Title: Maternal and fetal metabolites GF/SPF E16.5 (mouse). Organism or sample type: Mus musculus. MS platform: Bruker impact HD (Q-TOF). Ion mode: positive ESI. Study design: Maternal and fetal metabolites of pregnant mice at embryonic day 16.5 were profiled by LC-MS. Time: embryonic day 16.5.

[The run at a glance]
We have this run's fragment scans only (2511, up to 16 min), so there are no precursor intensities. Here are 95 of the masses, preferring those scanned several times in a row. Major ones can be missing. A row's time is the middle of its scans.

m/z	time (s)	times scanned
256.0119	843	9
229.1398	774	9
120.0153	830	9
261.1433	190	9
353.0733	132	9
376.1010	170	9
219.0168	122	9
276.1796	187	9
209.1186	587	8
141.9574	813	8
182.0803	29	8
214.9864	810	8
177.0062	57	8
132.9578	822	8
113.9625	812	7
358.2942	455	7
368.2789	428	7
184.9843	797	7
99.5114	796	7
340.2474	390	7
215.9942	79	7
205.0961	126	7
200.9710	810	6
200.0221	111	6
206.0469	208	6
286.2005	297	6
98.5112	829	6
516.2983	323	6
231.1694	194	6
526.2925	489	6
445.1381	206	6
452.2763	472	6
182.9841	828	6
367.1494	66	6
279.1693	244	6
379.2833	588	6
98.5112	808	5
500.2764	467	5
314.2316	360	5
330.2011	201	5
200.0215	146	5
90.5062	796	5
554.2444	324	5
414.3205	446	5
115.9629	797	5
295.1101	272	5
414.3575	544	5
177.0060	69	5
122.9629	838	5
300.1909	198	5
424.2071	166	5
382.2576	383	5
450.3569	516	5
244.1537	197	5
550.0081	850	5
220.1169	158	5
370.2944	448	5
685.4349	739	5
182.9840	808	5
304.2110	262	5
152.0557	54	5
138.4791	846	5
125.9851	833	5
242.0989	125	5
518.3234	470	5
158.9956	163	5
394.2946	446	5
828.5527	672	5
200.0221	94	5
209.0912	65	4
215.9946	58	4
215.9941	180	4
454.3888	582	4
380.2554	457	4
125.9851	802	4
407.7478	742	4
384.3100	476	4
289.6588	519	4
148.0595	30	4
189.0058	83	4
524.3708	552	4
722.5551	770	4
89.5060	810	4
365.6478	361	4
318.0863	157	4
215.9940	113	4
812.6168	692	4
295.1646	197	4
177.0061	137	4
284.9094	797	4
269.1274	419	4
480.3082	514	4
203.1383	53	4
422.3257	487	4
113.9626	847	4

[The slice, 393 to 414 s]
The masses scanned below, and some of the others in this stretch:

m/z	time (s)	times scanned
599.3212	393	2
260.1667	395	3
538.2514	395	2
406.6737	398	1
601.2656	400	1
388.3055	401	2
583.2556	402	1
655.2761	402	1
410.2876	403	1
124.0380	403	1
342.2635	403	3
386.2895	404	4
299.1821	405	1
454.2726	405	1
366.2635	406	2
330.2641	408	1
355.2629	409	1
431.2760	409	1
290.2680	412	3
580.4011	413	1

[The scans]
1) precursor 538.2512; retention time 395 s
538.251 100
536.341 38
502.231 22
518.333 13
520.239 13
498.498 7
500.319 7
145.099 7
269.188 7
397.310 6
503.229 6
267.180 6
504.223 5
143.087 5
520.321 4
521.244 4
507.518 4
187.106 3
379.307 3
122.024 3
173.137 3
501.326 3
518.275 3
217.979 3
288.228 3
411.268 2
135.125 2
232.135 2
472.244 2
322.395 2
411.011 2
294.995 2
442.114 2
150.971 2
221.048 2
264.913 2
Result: Precursor loses H2O to 520.239, 2 H2O to 502.231. Low-mass fragments fit 173.137 C7H17N4O+. No confident formula. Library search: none.

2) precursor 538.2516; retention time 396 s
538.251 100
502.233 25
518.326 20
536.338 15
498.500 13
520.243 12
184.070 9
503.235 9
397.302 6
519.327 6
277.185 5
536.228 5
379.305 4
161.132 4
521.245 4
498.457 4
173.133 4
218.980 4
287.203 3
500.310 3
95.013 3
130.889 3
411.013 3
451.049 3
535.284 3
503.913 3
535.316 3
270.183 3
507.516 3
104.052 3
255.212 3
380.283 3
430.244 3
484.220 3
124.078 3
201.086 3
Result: Precursor loses 3 H2O to 484.220. Low-mass fragments fit 161.132 C12H17+, 95.013 C5H3O2+. No confident formula. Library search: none.

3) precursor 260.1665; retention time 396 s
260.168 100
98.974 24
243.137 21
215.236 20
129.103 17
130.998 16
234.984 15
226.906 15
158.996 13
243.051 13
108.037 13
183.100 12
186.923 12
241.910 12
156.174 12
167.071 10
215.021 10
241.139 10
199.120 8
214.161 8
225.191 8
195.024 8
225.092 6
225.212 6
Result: Precursor loses CH2O2 to 214.161. Low-mass fragments fit 156.174 C10H22N+. No confident formula. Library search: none.

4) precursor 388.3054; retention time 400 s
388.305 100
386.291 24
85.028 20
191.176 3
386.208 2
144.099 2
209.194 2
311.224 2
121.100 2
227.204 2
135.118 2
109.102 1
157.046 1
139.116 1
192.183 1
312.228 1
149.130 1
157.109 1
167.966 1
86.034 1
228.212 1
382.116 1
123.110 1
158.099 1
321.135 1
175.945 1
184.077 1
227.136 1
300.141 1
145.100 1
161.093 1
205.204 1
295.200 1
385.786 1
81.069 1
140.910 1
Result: Candidate ion formulas, none certain: C21H42NO5+ 0.45. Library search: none.

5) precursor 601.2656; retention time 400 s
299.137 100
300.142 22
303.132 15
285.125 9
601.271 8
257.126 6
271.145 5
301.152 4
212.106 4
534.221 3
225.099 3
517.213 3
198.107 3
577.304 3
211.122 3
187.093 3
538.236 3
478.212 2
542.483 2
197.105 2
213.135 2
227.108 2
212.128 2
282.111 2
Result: C33H37N4O7+; most likely C33H36N4O7 as [M+H]+. No structure assigned.
Assigned peaks:
- 212.106 C14H14NO+
- 257.126 C15H17N2O2+
- 271.145 C21H19+
- 285.125 C21H17O+
- 299.137 C17H19N2O3+
- 301.152 C17H21N2O3+
- 303.132 C16H19N2O4+

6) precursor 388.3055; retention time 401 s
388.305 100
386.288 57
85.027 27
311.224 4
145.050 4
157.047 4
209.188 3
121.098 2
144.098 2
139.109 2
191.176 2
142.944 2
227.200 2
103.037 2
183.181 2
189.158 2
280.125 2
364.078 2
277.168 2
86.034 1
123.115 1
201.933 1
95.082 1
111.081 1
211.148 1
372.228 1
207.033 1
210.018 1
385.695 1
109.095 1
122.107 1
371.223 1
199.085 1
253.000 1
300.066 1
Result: Composition C21H42NO5+; not identified further.

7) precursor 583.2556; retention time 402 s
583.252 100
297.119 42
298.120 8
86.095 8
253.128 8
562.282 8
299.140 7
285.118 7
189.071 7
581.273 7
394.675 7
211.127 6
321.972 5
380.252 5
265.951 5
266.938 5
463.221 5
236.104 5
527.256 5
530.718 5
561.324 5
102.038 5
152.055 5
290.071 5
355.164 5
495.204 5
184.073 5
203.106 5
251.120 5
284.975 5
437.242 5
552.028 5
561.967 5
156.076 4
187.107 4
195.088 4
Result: Tentative composition C33H35N4O6+. Another ion of the same compound would help confirm this.
Assigned peaks:
- 86.095 C5H12N+
- 152.055 C4H10NO5+
- 156.076 C6H10N3O2+
- 187.107 C8H15N2O3+
- 203.106 C13H15O2+
- 211.127 C7H19N2O5+
- 251.120 C9H19N2O6+
- 253.128 C11H17N4O3+
- 285.118 C11H17N4O5+
- 299.140 C22H19O+
- 583.252 C33H35N4O6+ precursor

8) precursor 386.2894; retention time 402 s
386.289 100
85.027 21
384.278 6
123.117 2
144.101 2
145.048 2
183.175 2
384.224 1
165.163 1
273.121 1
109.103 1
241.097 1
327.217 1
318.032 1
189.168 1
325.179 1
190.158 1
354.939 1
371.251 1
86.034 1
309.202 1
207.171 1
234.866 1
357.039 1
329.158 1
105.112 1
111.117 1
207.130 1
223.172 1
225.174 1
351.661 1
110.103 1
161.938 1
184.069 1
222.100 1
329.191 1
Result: Level 3: CAR 14:1;O | C21H39NO5 | [M+H]+. The places of the oxygens and of any double bond are not determined.
Assigned peaks:
- 85.027 C4H5O2+
- 123.117 C9H15+
- 144.101 C7H14NO2+
- 145.048 C6H9O4+
- 165.163 C12H21+
- 327.217 C18H31O5+ (C3H9N lost)
- 386.289 C21H40NO5+ precursor

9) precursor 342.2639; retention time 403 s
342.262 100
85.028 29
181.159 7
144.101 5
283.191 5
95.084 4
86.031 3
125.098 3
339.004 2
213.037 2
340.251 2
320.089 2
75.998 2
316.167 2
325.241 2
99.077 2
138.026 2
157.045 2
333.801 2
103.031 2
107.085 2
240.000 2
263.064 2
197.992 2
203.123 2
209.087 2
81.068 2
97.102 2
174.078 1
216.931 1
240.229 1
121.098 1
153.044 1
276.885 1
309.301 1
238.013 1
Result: acylcarnitine; CAR 12:1; C19H35NO4; [M+H]+. Double-bond position and branching are not determined.
Assigned peaks:
- 81.068 C6H9+
- 85.028 C4H5O2+
- 95.084 C7H11+
- 107.085 C8H11+
- 144.101 C7H14NO2+ (C12H22O2 lost)
- 240.229 C15H30NO+ (C4H6O3 lost)
- 283.191 C16H27O4+ (C3H9N lost)
- 342.262 C19H36NO4+ precursor

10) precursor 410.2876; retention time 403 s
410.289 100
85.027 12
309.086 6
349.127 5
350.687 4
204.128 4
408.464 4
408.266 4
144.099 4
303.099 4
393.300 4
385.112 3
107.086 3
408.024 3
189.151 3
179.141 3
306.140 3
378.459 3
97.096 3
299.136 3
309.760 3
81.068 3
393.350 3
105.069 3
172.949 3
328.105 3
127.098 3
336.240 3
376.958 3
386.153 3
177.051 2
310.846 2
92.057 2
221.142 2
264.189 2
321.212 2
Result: Composition C21H41NNaO5+; not identified further. Another ion of the same compound would help confirm this.

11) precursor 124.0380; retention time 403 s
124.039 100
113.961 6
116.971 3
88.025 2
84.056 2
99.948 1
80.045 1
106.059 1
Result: Tentative composition C6H6NO2+.

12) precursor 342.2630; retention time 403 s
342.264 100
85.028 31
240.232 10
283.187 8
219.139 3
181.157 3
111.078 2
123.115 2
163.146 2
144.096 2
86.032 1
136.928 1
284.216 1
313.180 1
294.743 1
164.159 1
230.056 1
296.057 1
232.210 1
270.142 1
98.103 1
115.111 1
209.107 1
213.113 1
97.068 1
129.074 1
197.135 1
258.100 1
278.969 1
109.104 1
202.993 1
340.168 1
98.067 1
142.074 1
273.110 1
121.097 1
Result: Composition C19H36NO4+; not identified further. This scan alone may not settle the call.
Assigned peaks:
- 85.028 C4H5O2+
- 123.115 C9H15+
- 163.146 C12H19+ (C7H17NO4 lost)
- 181.157 C12H21O+ (C7H15NO3 lost)
- 240.232 C15H30NO+ (C4H6O3 lost)
- 283.187 C16H27O4+ (C3H9N lost)
- 342.264 C19H36NO4+ precursor

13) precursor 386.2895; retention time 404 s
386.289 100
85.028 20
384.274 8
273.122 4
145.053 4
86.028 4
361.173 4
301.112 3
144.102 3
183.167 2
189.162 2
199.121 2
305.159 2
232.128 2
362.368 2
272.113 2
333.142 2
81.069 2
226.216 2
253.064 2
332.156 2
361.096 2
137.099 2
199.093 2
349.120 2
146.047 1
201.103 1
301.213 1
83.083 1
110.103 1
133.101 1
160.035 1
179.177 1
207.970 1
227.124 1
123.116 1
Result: CAR 14:1;O, C21H39NO5, [M+H]+; acylcarnitine by its class-specific fragments.
Assigned peaks:
- 81.069 C6H9+
- 85.028 C4H5O2+
- 123.116 C9H15+
- 133.101 C10H13+
- 144.102 C7H14NO2+
- 179.177 C13H23+
- 189.162 C14H21+
- 226.216 C14H28NO+ (C7H12O4 lost)
- 301.213 C20H29O2+
- 386.289 C21H40NO5+ precursor

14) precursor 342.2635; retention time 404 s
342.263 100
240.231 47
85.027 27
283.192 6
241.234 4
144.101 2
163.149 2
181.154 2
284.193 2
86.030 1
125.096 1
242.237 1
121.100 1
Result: [M+H]+ of CAR 12:1, C19H35NO4 (rule-based lipid annotation). The chain is known only by its carbons and double bonds.
Assigned peaks:
- 85.027 C4H5O2+
- 144.101 C7H14NO2+ (C12H22O2 lost)
- 240.231 C15H30NO+ (C4H6O3 lost)
- 342.263 C19H36NO4+ precursor

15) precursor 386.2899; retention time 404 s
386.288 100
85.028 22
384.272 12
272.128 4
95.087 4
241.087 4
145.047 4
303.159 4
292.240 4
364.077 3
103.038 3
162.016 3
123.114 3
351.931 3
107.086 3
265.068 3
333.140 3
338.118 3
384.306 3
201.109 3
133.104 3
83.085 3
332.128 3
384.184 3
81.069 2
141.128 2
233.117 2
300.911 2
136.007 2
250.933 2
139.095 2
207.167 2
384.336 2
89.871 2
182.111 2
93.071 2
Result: Tentative composition C21H40NO5+.

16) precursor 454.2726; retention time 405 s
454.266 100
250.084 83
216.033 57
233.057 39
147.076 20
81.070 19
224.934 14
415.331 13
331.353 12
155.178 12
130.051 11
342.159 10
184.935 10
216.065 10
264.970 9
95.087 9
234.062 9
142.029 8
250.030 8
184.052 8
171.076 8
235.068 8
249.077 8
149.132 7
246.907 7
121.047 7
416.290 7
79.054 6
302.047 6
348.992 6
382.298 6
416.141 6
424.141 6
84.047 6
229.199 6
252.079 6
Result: Low-mass fragments fit 155.178 C11H23+, 149.132 C11H17+, 81.070 C6H9+, 79.054 C6H7+. No confident formula. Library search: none.

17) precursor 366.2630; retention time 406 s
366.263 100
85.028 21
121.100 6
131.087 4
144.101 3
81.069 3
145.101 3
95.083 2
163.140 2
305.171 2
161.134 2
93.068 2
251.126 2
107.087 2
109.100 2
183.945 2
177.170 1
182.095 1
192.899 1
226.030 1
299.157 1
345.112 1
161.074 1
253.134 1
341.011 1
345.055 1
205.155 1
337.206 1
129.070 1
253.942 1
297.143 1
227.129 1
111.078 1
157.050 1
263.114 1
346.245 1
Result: Lipid: CAR 14:3 (C21H35NO4, [M+H]+).
Assigned peaks:
- 81.069 C6H9+
- 85.028 C4H5O2+
- 93.068 C7H9+
- 109.100 C8H13+
- 121.100 C9H13+
- 129.070 C10H9+
- 144.101 C7H14NO2+
- 145.101 C11H13+
- 157.050 C7H9O4+
- 182.095 C13H12N+
- 251.126 C14H19O4+ (C7H17N lost)
- 366.263 C21H36NO4+ precursor

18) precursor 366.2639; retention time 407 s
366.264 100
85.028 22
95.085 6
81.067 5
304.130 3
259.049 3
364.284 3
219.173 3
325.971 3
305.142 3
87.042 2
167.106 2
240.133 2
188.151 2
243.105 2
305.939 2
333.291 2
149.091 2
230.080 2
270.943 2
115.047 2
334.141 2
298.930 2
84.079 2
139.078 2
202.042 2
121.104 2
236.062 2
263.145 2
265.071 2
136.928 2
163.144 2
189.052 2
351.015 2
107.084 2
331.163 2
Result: Tentative composition C21H36NO4+.

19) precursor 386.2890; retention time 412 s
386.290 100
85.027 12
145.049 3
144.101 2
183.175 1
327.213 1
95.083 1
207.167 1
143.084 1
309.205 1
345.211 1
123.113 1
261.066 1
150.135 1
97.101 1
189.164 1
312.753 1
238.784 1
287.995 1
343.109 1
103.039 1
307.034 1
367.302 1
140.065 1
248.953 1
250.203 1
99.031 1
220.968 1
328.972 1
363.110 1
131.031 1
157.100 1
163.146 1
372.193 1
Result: Level 3: CAR 14:1;O | C21H39NO5 | [M+H]+. Only the carbons, unsaturation and extra oxygens of the chain are known.
Assigned peaks:
- 85.027 C4H5O2+
- 97.101 C7H13+
- 103.039 C4H7O3+
- 143.084 C11H11+
- 144.101 C7H14NO2+
- 145.049 C6H9O4+
- 157.100 C12H13+
- 163.146 C12H19+
- 183.175 C12H23O+
- 189.164 C14H21+
- 309.205 C18H29O4+
- 327.213 C18H31O5+ (C3H9N lost)
- 386.290 C21H40NO5+ precursor

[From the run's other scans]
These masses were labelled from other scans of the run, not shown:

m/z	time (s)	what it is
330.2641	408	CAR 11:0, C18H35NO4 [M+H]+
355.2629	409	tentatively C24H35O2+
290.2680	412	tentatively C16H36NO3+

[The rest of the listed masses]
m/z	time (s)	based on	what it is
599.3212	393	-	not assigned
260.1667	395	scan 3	not assigned
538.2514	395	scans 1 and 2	not assigned
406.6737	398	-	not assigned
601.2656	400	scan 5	probably C33H36N4O7 [M+H]+
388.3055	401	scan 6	probably C21H42NO5+
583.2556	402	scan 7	tentatively C33H35N4O6+
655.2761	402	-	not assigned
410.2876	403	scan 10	probably C21H41NNaO5+
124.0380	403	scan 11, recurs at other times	tentatively C6H6NO2+ (perhaps background, or a peak's tail)
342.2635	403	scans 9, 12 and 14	CAR 12:1, C19H35NO4 [M+H]+
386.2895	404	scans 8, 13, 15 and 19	CAR 14:1;O, C21H39NO5 [M+H]+
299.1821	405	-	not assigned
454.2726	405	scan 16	not assigned
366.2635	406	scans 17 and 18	CAR 14:3, C21H35NO4 [M+H]+
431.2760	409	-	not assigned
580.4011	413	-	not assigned